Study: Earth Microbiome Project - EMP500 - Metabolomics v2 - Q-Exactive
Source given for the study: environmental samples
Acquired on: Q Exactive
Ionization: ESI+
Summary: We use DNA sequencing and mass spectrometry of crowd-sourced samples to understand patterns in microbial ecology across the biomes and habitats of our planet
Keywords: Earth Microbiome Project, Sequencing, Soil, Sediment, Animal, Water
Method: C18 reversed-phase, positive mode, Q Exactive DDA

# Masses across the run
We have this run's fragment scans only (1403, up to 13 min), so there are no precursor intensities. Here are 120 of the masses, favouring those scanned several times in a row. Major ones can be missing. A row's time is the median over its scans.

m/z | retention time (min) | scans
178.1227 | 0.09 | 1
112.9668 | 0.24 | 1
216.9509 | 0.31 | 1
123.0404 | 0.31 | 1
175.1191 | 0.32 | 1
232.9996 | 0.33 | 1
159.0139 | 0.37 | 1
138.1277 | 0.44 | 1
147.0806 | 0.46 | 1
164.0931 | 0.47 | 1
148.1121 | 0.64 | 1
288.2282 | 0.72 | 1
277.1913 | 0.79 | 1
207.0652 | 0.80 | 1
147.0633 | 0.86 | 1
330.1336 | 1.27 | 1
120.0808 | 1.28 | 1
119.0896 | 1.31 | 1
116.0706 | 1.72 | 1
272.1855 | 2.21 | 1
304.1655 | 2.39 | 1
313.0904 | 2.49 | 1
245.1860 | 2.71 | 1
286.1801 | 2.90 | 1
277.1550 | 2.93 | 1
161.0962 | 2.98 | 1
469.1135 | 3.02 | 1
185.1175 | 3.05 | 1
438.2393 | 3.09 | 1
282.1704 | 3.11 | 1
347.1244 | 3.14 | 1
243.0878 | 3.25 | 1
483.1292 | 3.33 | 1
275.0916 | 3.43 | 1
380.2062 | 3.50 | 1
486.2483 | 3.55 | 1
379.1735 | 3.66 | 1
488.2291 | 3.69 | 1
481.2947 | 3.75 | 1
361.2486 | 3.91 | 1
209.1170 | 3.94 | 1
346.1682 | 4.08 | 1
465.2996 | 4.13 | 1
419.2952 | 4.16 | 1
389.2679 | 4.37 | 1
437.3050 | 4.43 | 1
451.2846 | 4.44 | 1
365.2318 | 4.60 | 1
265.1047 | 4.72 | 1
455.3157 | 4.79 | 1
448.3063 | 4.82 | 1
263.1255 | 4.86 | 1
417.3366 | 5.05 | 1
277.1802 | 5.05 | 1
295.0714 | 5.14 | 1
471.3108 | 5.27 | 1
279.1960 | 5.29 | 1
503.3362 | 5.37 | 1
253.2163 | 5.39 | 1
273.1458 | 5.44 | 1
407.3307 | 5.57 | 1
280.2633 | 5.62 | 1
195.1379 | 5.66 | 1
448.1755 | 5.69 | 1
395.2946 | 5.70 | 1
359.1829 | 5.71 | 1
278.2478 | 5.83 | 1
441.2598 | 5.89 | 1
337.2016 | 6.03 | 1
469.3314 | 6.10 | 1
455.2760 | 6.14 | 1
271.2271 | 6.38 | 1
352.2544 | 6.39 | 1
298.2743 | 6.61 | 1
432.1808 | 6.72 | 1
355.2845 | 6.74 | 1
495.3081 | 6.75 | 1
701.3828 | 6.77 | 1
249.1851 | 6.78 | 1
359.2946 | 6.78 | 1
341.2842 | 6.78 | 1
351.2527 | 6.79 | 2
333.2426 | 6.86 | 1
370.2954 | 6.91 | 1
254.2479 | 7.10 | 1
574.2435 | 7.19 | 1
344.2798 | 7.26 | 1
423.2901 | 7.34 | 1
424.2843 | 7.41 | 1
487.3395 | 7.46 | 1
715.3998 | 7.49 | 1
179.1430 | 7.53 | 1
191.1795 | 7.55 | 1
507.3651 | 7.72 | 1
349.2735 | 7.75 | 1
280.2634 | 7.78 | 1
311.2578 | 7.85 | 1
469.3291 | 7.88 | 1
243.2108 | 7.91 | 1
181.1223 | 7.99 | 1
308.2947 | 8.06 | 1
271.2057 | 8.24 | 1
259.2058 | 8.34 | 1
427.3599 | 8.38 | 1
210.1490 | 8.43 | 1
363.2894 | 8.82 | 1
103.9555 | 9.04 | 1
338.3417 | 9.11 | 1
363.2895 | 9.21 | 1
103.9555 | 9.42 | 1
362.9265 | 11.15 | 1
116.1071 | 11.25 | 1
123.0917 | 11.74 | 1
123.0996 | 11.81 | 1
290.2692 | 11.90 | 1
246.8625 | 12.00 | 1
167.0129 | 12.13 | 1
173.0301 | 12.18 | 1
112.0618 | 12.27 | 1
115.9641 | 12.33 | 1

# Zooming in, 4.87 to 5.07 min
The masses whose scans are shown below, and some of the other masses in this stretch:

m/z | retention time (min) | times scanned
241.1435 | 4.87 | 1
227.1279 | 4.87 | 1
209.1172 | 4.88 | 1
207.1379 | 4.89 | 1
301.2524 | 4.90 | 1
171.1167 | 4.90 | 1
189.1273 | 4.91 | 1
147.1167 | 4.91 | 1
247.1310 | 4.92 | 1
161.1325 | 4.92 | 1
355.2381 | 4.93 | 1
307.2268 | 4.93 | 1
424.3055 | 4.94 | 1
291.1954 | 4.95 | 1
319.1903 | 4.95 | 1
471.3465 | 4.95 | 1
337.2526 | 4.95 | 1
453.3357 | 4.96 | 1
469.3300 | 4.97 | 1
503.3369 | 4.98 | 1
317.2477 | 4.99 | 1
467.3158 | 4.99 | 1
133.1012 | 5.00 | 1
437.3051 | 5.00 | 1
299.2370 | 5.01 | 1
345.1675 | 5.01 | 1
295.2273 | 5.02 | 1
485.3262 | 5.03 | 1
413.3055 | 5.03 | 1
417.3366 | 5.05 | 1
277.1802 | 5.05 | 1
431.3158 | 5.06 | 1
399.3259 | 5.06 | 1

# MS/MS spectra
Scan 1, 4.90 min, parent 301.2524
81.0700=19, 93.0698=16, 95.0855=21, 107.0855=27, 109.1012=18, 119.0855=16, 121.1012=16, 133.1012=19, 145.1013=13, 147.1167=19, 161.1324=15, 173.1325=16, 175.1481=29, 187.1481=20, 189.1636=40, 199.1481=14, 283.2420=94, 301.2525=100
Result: Composition C21H33O+; not identified further. Likely class: Steroids and steroid derivatives.
Peak assignments: m/z 81.0700 C6H9+; m/z 93.0698 C7H9+; m/z 95.0855 C7H11+; m/z 107.0855 C8H11+ (loss of C13H22O); m/z 109.1012 C8H13+ (loss of C13H20O); m/z 119.0855 C9H11+ (loss of C12H22O); m/z 161.1324 C12H17+ (loss of C9H16O); m/z 173.1325 C13H17+ (loss of C8H16O); m/z 175.1481 C13H19+ (loss of C8H14O); m/z 187.1481 C14H19+ (loss of C7H14O); m/z 189.1636 C14H21+ (loss of C7H12O); m/z 199.1481 C15H19+ (loss of C6H14O); m/z 283.2420 C21H31+ (loss of H2O); m/z 301.2525 C21H33O+ (precursor)

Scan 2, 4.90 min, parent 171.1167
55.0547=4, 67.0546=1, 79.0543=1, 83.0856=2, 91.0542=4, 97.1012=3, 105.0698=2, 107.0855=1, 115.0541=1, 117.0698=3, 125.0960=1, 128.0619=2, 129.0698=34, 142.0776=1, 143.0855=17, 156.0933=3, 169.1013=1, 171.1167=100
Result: Composition C13H15+; not identified further.
Peak assignments: m/z 55.0547 C4H7+ (loss of C9H8); m/z 83.0856 C6H11+ (loss of C7H4); m/z 91.0542 C7H7+ (loss of C6H8); m/z 105.0698 C8H9+ (loss of C5H6); m/z 115.0541 C9H7+ (loss of C4H8); m/z 117.0698 C9H9+ (loss of C4H6); m/z 129.0698 C10H9+ (loss of C3H6); m/z 143.0855 C11H11+ (loss of C2H4); m/z 171.1167 C13H15+ (precursor)

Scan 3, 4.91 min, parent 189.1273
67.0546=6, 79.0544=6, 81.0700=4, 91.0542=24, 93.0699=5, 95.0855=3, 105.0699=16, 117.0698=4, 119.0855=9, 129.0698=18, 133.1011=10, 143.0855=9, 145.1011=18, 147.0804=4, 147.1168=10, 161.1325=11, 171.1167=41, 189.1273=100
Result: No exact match. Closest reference: Dihydrojasmonic Acid, CCCCCC1C(=O)CCC1CC(=O)O ([M+H-2H2O]+ 177.1274), shifted by +12.0000 (+C). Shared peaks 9, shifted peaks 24. Ion formula C13H17O+. The formula is firmer than the structure.
Peak assignments: m/z 67.0546 C5H7+ (loss of C8H10O); m/z 79.0544 C6H7+ (loss of C7H10O); m/z 81.0700 C6H9+ (loss of C7H8O); m/z 91.0542 C7H7+ (loss of C6H10O); m/z 93.0699 C7H9+ (loss of C6H8O); m/z 95.0855 C7H11+ (loss of C6H6O); m/z 105.0699 C8H9+ (loss of C5H8O); m/z 117.0698 C9H9+ (loss of C4H8O); m/z 119.0855 C9H11+ (loss of C4H6O); m/z 129.0698 C10H9+ (loss of C3H8O); m/z 143.0855 C11H11+ (loss of C2H6O); m/z 147.0804 C10H11O+ (loss of C3H6); m/z 161.1325 C12H17+ (loss of CO); m/z 171.1167 C13H15+ (loss of H2O); m/z 189.1273 C13H17O+ (precursor)

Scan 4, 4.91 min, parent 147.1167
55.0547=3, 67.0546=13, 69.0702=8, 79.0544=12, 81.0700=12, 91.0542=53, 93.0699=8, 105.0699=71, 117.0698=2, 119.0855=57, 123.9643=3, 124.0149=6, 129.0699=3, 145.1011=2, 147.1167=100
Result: Composition C11H15+; not identified further.
Peak assignments: m/z 67.0546 C5H7+ (loss of C6H8); m/z 69.0702 C5H9+ (loss of C6H6); m/z 79.0544 C6H7+ (loss of C5H8); m/z 81.0700 C6H9+ (loss of C5H6); m/z 91.0542 C7H7+ (loss of C4H8); m/z 93.0699 C7H9+ (loss of C4H6); m/z 105.0699 C8H9+ (loss of C3H6); m/z 119.0855 C9H11+ (loss of C2H4)

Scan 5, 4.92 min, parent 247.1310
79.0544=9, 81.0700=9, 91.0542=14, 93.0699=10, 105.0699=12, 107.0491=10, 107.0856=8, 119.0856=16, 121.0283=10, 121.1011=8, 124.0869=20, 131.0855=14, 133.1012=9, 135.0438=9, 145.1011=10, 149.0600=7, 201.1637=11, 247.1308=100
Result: Low-mass fragments fit 124.0869 C6H10N3+, 119.0856 C9H11+, 107.0856 C8H11+, 107.0491 C7H7O+, 105.0699 C8H9+, 93.0699 C7H9+, 91.0542 C7H7+, 81.0700 C6H9+, 79.0544 C6H7+. Possible markers: 91.0542 (benzyl or tropylium).

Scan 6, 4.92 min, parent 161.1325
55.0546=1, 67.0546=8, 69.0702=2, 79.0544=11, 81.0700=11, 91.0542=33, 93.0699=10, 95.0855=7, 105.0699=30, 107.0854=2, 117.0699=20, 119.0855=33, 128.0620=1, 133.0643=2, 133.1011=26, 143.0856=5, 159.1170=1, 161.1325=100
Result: Composition C12H17+; not identified further.
Peak assignments: m/z 55.0546 C4H7+ (loss of C8H10); m/z 67.0546 C5H7+ (loss of C7H10); m/z 69.0702 C5H9+ (loss of C7H8); m/z 79.0544 C6H7+ (loss of C6H10); m/z 81.0700 C6H9+ (loss of C6H8); m/z 91.0542 C7H7+ (loss of C5H10); m/z 93.0699 C7H9+ (loss of C5H8); m/z 95.0855 C7H11+ (loss of C5H6); m/z 105.0699 C8H9+ (loss of C4H8); m/z 107.0854 C8H11+ (loss of C4H6); m/z 117.0699 C9H9+ (loss of C3H8); m/z 119.0855 C9H11+ (loss of C3H6); m/z 161.1325 C12H17+ (precursor)

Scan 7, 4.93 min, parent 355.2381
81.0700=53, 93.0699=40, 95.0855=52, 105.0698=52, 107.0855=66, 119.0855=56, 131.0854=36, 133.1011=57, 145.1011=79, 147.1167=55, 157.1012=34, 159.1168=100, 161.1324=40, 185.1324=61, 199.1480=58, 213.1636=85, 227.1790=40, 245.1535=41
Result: Ion formula probably C22H31N2O2+. This scan alone may not settle the call.
Peak assignments: m/z 81.0700 C6H9+; m/z 93.0699 C7H9+; m/z 95.0855 C7H11+; m/z 105.0698 C8H9+; m/z 107.0855 C8H11+; m/z 119.0855 C9H11+; m/z 157.1012 C12H13+ (loss of C10H18N2O2); m/z 159.1168 C12H15+ (loss of C10H16N2O2); m/z 161.1324 C12H17+ (loss of C10H14N2O2); m/z 185.1324 C14H17+ (loss of C8H14N2O2); m/z 199.1480 C15H19+ (loss of C7H12N2O2); m/z 213.1636 C16H21+ (loss of C6H10N2O2); m/z 227.1790 C17H23+ (loss of C5H8N2O2); m/z 245.1535 C16H21O2+ (loss of C6H10N2)

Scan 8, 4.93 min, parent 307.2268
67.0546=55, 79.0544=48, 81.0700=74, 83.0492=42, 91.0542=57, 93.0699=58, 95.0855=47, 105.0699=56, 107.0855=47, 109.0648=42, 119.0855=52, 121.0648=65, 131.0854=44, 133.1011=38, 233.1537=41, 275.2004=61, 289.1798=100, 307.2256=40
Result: Composition C19H31O3+; not identified further.
Possible structures for C19H30O3 [M+H]+ (probability): 0.10 CCC=CCC1C(=O)C=CC1CCCCCCCC(=O)OC; 0.90 none of these
Peak assignments: m/z 67.0546 C5H7+; m/z 79.0544 C6H7+; m/z 81.0700 C6H9+; m/z 83.0492 C5H7O+; m/z 91.0542 C7H7+; m/z 93.0699 C7H9+; m/z 95.0855 C7H11+; m/z 105.0699 C8H9+; m/z 107.0855 C8H11+; m/z 109.0648 C7H9O+ (loss of C12H22O2); m/z 119.0855 C9H11+ (loss of C10H20O3); m/z 121.0648 C8H9O+ (loss of C11H22O2); m/z 233.1537 C15H21O2+ (loss of C4H10O); m/z 275.2004 C18H27O2+ (loss of CH4O); m/z 307.2256 C19H31O3+ (precursor)

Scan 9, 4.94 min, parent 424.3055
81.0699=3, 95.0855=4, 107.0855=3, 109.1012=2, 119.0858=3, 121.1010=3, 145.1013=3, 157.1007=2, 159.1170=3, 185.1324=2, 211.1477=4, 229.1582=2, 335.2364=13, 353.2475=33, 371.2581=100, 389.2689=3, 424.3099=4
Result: Tentatively 3-Dehydrocholic acid, CC(CCC(=O)O)C1CCC2C3C(O)CC4CC(=O)CCC4(C)C3CC(O)C12C (C24H38O5, [M+NH4]+). Likely class: Steroids and steroid derivatives.
Possible structures for C24H38O5 [M+NH4]+ (probability): 0.53 3-Dehydrocholic acid, CC(CCC(=O)O)C1CCC2C3C(O)CC4CC(=O)CCC4(C)C3CC(O)C12C; 0.06 6alpha,7alpha-Dihydroxy-3-oxo-5beta-cholan-24-oic Acid, CC(CCC(=O)O)C1CCC2C3C(O)C(O)C4CC(=O)CCC4(C)C3CCC12C; 0.05 6beta,12alpha-Dihydroxy-3-oxo-5beta-cholan-24-oic Acid, CC(CCC(=O)O)C1CCC2C3CC(O)C4CC(=O)CCC4(C)C3CC(O)C12C; 0.05 CC(CCC(=O)O)C1CCC2C3CCC4CC(O)CC(=O)C4(C)C3CC(O)C12C; 0.31 none of these
Peak assignments: m/z 335.2364 C24H31O+; m/z 353.2475 C24H33O2+; m/z 371.2581 C24H35O3+ (loss of 2 H2O + NH3); m/z 424.3099 C24H42NO5+ (precursor)

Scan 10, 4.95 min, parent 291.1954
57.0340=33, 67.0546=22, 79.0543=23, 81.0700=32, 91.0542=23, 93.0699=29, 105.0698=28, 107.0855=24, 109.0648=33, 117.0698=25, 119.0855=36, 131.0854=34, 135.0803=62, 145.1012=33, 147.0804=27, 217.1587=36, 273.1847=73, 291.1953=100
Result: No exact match. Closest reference: FA 18:2;O3 ([M+H-2H2O]+ 293.2111), shifted by -2.0157 (-H2). 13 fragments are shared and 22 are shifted. That gives C18H27O3+. The formula is firmer than the structure.
Peak assignments: m/z 67.0546 C5H7+; m/z 79.0543 C6H7+; m/z 81.0700 C6H9+; m/z 91.0542 C7H7+; m/z 93.0699 C7H9+ (loss of C11H18O3); m/z 105.0698 C8H9+ (loss of C10H18O3); m/z 107.0855 C8H11+ (loss of C10H16O3); m/z 109.0648 C7H9O+ (loss of C11H18O2); m/z 117.0698 C9H9+ (loss of C9H18O3); m/z 119.0855 C9H11+ (loss of C9H16O3); m/z 135.0803 C9H11O+ (loss of C9H16O2); m/z 147.0804 C10H11O+ (loss of C8H16O2); m/z 273.1847 C18H25O2+ (loss of H2O); m/z 291.1953 C18H27O3+ (precursor)

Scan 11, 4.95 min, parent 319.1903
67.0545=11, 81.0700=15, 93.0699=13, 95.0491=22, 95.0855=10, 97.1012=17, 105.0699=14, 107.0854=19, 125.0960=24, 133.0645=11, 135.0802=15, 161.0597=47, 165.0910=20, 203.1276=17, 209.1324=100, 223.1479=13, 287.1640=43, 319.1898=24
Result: Composition C19H27O4+; not identified further.
Peak assignments: m/z 67.0545 C5H7+; m/z 81.0700 C6H9+; m/z 93.0699 C7H9+; m/z 95.0491 C6H7O+; m/z 95.0855 C7H11+; m/z 97.1012 C7H13+; m/z 105.0699 C8H9+; m/z 107.0854 C8H11+; m/z 125.0960 C8H13O+ (loss of C11H14O3); m/z 133.0645 C9H9O+ (loss of C10H18O3); m/z 135.0802 C9H11O+ (loss of C10H16O3); m/z 161.0597 C10H9O2+ (loss of C9H18O2); m/z 165.0910 C10H13O2+ (loss of C9H14O2); m/z 203.1276 C10H19O4+ (loss of C9H8); m/z 209.1324 C16H17+; m/z 223.1479 C17H19+; m/z 287.1640 C18H23O3+ (loss of CH4O); m/z 319.1898 C19H27O4+ (precursor)

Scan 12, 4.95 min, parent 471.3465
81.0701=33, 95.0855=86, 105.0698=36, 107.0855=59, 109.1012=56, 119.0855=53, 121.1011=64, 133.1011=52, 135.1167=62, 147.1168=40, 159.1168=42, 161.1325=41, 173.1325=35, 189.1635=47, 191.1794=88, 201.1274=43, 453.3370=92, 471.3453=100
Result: Likely formula C30H46O4 ([M+H]+, ion C30H47O4+). Likely class: Prenol lipids.
Peak assignments: m/z 81.0701 C6H9+; m/z 95.0855 C7H11+; m/z 105.0698 C8H9+; m/z 107.0855 C8H11+; m/z 109.1012 C8H13+; m/z 119.0855 C9H11+; m/z 159.1168 C12H15+; m/z 161.1325 C12H17+; m/z 173.1325 C13H17+; m/z 189.1635 C14H21+; m/z 191.1794 C14H23+; m/z 201.1274 C14H17O+; m/z 453.3370 C30H45O3+ (loss of H2O); m/z 471.3453 C30H47O4+ (precursor)

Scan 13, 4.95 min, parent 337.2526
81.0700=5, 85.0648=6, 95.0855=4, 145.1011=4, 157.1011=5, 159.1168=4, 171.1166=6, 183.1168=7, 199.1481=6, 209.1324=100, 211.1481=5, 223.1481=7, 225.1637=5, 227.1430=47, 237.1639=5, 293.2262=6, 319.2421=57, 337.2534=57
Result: Composition C24H33O+; not identified further.
Peak assignments: m/z 81.0700 C6H9+; m/z 85.0648 C5H9O+; m/z 157.1011 C12H13+ (loss of C12H20O); m/z 159.1168 C12H15+ (loss of C12H18O); m/z 171.1166 C13H15+ (loss of C11H18O); m/z 183.1168 C14H15+ (loss of C10H18O); m/z 199.1481 C15H19+ (loss of C9H14O); m/z 209.1324 C16H17+ (loss of C8H16O); m/z 211.1481 C16H19+ (loss of C8H14O); m/z 223.1481 C17H19+ (loss of C7H14O); m/z 225.1637 C17H21+ (loss of C7H12O); m/z 227.1430 C16H19O+ (loss of C8H14); m/z 237.1639 C18H21+ (loss of C6H12O); m/z 293.2262 C22H29+ (loss of C2H4O); m/z 319.2421 C24H31+ (loss of H2O); m/z 337.2534 C24H33O+ (precursor)

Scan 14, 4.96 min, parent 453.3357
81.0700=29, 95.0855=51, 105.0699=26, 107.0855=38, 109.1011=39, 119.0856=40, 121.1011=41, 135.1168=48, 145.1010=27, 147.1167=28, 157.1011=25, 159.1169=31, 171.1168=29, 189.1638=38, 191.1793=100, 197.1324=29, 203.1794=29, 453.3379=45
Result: Appears at about the same time as scan 12, and together they fit one molecule, C30H46O4, as [M+H]+ there and [M+H-H2O]+ here. So this ion is probably C30H45O3+.
Peak assignments: m/z 81.0700 C6H9+; m/z 95.0855 C7H11+; m/z 105.0699 C8H9+; m/z 107.0855 C8H11+; m/z 109.1011 C8H13+; m/z 119.0856 C9H11+; m/z 157.1011 C12H13+; m/z 159.1169 C12H15+; m/z 171.1168 C13H15+; m/z 189.1638 C14H21+; m/z 191.1793 C14H23+; m/z 197.1324 C15H17+; m/z 203.1794 C15H23+; m/z 453.3379 C30H45O3+ (precursor)

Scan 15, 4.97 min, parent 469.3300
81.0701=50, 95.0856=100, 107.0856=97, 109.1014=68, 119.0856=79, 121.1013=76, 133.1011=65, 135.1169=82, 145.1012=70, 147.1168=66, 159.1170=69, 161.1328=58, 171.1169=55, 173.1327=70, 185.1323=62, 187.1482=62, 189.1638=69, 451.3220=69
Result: Level 3: C30H44O4 | [M+H]+ | CC1(C(=O)O)CCC2(C)CCC3(C)C(=C2C1)CC(=O)C1C2(C)CCC(=O)C(C)(C)C2CCC13C or isomer.
Peak assignments: m/z 81.0701 C6H9+; m/z 95.0856 C7H11+; m/z 107.0856 C8H11+; m/z 109.1014 C8H13+; m/z 119.0856 C9H11+; m/z 159.1170 C12H15+; m/z 161.1328 C12H17+; m/z 171.1169 C13H15+; m/z 173.1327 C13H17+; m/z 187.1482 C14H19+; m/z 189.1638 C14H21+; m/z 451.3220 C30H43O3+ (loss of H2O)

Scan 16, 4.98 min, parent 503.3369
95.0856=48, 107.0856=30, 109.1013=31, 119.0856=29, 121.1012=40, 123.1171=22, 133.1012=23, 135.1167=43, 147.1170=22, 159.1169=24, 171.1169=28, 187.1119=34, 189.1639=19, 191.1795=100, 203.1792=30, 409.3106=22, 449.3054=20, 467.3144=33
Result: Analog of Platanic acid (CC(=O)C1CCC2(C(=O)O)CCC3(C)C(CCC4C5(C)CCC(O)C(C)(C)C5CCC43C)C12); mass difference +43.9898, +CO2. (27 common, 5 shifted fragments) That gives C30H46O6 ([M+H]+). Treat the relationship as a lead only.
Peak assignments: m/z 95.0856 C7H11+; m/z 107.0856 C8H11+; m/z 109.1013 C8H13+; m/z 119.0856 C9H11+; m/z 123.1171 C9H15+; m/z 159.1169 C12H15+; m/z 171.1169 C13H15+; m/z 189.1639 C14H21+; m/z 191.1795 C14H23+; m/z 203.1792 C15H23+; m/z 467.3144 C30H43O4+ (loss of 2 H2O)

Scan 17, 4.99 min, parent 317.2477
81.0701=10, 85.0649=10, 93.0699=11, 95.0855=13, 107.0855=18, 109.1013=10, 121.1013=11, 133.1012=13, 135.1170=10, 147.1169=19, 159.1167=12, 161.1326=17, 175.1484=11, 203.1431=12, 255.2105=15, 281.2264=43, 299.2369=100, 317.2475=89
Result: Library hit: pregnenolone; C21H32O2; [M+H]+; C1(O)CCC2(C)C(=CCC3C2CCC2(C)C(C(C)=O)CCC32)C1. Isomers are not excluded. Class: Lipids and lipid-like molecules > Steroids and steroid derivatives.
Peak assignments: m/z 81.0701 C6H9+; m/z 85.0649 C5H9O+; m/z 93.0699 C7H9+; m/z 95.0855 C7H11+; m/z 107.0855 C8H11+; m/z 109.1013 C8H13+; m/z 159.1167 C12H15+ (loss of C9H18O2); m/z 161.1326 C12H17+ (loss of C9H16O2); m/z 175.1484 C13H19+ (loss of C8H14O2); m/z 255.2105 C19H27+ (loss of C2H6O2); m/z 281.2264 C21H29+ (loss of 2 H2O); m/z 299.2369 C21H31O+ (loss of H2O); m/z 317.2475 C21H33O2+ (precursor)

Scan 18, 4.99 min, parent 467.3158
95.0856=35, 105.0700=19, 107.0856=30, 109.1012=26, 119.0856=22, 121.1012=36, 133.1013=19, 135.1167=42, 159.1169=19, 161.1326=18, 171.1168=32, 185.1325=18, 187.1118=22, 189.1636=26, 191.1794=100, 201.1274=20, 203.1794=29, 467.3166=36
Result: Comes out with scan 16, and together they fit one molecule, C30H46O6, as [M+H]+ there and [M+H-2H2O]+ here. So this ion is probably C30H43O4+.
Peak assignments: m/z 95.0856 C7H11+; m/z 105.0700 C8H9+; m/z 107.0856 C8H11+; m/z 109.1012 C8H13+; m/z 119.0856 C9H11+; m/z 159.1169 C12H15+; m/z 161.1326 C12H17+; m/z 171.1168 C13H15+; m/z 185.1325 C14H17+; m/z 189.1636 C14H21+; m/z 191.1794 C14H23+; m/z 201.1274 C14H17O+; m/z 203.1794 C15H23+; m/z 467.3166 C30H43O4+ (precursor)

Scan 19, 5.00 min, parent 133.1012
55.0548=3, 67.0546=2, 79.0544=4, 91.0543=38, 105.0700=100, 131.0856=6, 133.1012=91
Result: Composition C10H13+; not identified further. May be an in-source fragment.
Peak assignments: m/z 91.0543 C7H7+ (loss of C3H6); m/z 105.0700 C8H9+ (loss of C2H4)

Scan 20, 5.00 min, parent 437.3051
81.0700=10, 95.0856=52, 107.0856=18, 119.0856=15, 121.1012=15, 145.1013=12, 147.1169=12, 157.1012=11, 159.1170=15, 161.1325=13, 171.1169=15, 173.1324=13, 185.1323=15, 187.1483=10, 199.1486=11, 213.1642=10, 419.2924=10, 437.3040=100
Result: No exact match. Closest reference: enoxolone, CC1(C(=O)O)CCC2(C)CCC3(C)C(=CC(=O)C4C5(C)CCC(O)C(C)(C)C5CCC43C)C2C1 ([M+H-H2O]+ 453.3363), shifted by -16.0313 (-CH4). (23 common, 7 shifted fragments) Ion formula C29H41O3+. The formula is firmer than the structure.
Peak assignments: m/z 81.0700 C6H9+; m/z 95.0856 C7H11+; m/z 107.0856 C8H11+; m/z 119.0856 C9H11+; m/z 157.1012 C12H13+; m/z 159.1170 C12H15+; m/z 161.1325 C12H17+; m/z 171.1169 C13H15+; m/z 173.1324 C13H17+; m/z 185.1323 C14H17+; m/z 187.1483 C14H19+; m/z 199.1486 C15H19+; m/z 437.3040 C29H41O3+ (precursor)

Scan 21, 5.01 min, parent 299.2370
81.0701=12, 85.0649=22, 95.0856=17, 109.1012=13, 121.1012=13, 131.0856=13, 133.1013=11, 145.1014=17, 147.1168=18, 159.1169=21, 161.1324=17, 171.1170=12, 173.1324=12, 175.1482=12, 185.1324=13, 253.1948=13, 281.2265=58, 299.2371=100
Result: Appears at about the same time as scan 17, and the two masses fit one molecule, C21H32O2, as [M+H]+ there and [M+H-H2O]+ here. So this ion is probably C21H31O+.
Peak assignments: m/z 81.0701 C6H9+; m/z 85.0649 C5H9O+; m/z 95.0856 C7H11+; m/z 109.1012 C8H13+ (loss of C13H18O); m/z 159.1169 C12H15+ (loss of C9H16O); m/z 161.1324 C12H17+ (loss of C9H14O); m/z 171.1170 C13H15+ (loss of C8H16O); m/z 173.1324 C13H17+ (loss of C8H14O); m/z 175.1482 C13H19+ (loss of C8H12O); m/z 185.1324 C14H17+ (loss of C7H14O); m/z 253.1948 C19H25+ (loss of C2H6O); m/z 281.2265 C21H29+ (loss of H2O); m/z 299.2371 C21H31O+ (precursor)

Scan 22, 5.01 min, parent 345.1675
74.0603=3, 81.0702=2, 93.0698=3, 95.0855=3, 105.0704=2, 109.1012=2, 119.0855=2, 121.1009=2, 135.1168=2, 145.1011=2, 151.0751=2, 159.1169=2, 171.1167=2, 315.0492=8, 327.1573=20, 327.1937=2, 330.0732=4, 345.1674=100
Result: Likely formula C18H26O5 ([M+Na]+, ion C18H26NaO5+).
Peak assignments: m/z 81.0702 C6H9+; m/z 93.0698 C7H9+; m/z 95.0855 C7H11+; m/z 105.0704 C8H9+; m/z 109.1012 C8H13+; m/z 119.0855 C9H11+; m/z 151.0751 C9H11O2+ (loss of C9H15NaO3); m/z 159.1169 C12H15+ (loss of C6H11NaO5); m/z 171.1167 C13H15+ (loss of C5H11NaO5); m/z 327.1573 C18H24NaO4+ (loss of H2O); m/z 345.1674 C18H26NaO5+ (precursor)

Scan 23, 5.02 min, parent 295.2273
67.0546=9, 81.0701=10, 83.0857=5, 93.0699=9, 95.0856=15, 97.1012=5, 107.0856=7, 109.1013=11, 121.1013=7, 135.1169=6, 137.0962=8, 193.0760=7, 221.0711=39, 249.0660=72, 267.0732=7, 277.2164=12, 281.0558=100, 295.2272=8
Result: Composition C18H31O3+; not identified further. Some main peaks are unassigned, so the spectrum may be mixed.

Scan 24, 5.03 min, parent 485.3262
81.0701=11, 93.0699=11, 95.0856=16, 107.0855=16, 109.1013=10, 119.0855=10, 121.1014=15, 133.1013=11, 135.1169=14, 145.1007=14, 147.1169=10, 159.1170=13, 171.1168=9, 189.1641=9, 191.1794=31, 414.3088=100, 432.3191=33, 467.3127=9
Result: Comes out with scan 16, and together they fit one molecule, C30H46O6, as [M+H]+ there and [M+H-H2O]+ here. That would make the ion C30H45O5+.
Peak assignments: m/z 81.0701 C6H9+; m/z 93.0699 C7H9+; m/z 95.0856 C7H11+; m/z 107.0855 C8H11+; m/z 109.1013 C8H13+; m/z 119.0855 C9H11+; m/z 159.1170 C12H15+; m/z 171.1168 C13H15+; m/z 189.1641 C14H21+; m/z 191.1794 C14H23+

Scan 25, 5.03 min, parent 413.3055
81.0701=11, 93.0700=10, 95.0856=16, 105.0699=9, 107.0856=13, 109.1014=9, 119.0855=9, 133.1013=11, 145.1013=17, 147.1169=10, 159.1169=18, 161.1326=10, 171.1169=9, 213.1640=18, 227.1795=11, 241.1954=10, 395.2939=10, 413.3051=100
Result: Composition C27H41O3+; not identified further. Likely class: Steroids and steroid derivatives.
Peak assignments: m/z 81.0701 C6H9+; m/z 93.0700 C7H9+; m/z 95.0856 C7H11+; m/z 105.0699 C8H9+; m/z 107.0856 C8H11+; m/z 109.1014 C8H13+; m/z 119.0855 C9H11+; m/z 159.1169 C12H15+; m/z 161.1326 C12H17+; m/z 171.1169 C13H15+; m/z 213.1640 C16H21+; m/z 227.1795 C17H23+ (loss of C10H18O3); m/z 241.1954 C18H25+ (loss of C9H16O3); m/z 395.2939 C27H39O2+ (loss of H2O); m/z 413.3051 C27H41O3+ (precursor)

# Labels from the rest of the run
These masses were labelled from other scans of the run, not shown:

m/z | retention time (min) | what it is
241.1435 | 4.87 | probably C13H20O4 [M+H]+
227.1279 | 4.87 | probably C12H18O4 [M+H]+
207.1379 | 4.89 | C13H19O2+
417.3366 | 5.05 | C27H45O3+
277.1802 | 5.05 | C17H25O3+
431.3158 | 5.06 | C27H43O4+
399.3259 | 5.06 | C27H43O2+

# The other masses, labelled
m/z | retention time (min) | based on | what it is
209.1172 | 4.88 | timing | probably [M+H-H2O]+ of the molecule that gives 227.1279 (C12H18O4)
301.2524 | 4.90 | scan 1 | C21H33O+
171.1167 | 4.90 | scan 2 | C13H15+
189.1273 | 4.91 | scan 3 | C13H17O+
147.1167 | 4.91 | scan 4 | C11H15+
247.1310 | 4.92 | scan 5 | not assigned
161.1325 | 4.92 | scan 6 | C12H17+
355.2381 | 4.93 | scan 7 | tentatively C22H31N2O2+
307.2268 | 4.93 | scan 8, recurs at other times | C19H31O3+ (perhaps background, or a peak's tail)
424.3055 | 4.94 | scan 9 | tentatively 3-Dehydrocholic acid, C24H38O5 [M+NH4]+
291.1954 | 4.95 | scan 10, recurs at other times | C18H27O3+ (perhaps background, or a peak's tail)
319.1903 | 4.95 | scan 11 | C19H27O4+
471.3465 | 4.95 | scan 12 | probably C30H46O4 [M+H]+
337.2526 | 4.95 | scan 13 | C24H33O+
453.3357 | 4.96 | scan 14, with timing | probably [M+H-H2O]+ of the molecule that gives 471.3465 (C30H46O4)
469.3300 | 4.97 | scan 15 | tentatively CC1(C(=O)O)CCC2(C)CCC3(C)C(=C2C1)CC(=O)C1C2(C)CCC(=O)C(C)(C)C2CCC13C or an isomer, C30H44O4 [M+H]+
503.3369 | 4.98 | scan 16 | probably C30H46O6 [M+H]+
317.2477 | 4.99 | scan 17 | putatively pregnenolone, C21H32O2 [M+H]+
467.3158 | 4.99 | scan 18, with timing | probably [M+H-2H2O]+ of the molecule that gives 503.3369 (C30H46O6)
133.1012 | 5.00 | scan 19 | C10H13+
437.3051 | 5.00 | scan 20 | C29H41O3+
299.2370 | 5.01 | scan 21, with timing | probably [M+H-H2O]+ of the molecule that gives 317.2477 (putatively pregnenolone)
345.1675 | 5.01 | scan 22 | probably C18H26O5 [M+Na]+
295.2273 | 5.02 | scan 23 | probably C18H31O3+ (the spectrum may be mixed)
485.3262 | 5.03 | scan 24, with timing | probably [M+H-H2O]+ of the molecule that gives 503.3369 (C30H46O6)
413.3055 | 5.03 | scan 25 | C27H41O3+

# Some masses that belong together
- At 4.87 min, 2 masses probably come from one molecule, C12H18O4: 227.1279 [M+H]+ and 209.1172 [M+H-H2O]+.
- At 4.95 min, 2 masses probably come from one molecule, C30H46O4: 471.3465 [M+H]+ and 453.3357 [M+H-H2O]+.
- At 4.98 min, 3 masses probably come from one molecule, C30H46O6: 503.3369 [M+H]+, 485.3262 [M+H-H2O]+ and 467.3158 [M+H-2H2O]+.
- At 4.99 min, 2 masses probably come from one molecule, putatively pregnenolone (C21H32O2): 317.2477 [M+H]+ and 299.2370 [M+H-H2O]+.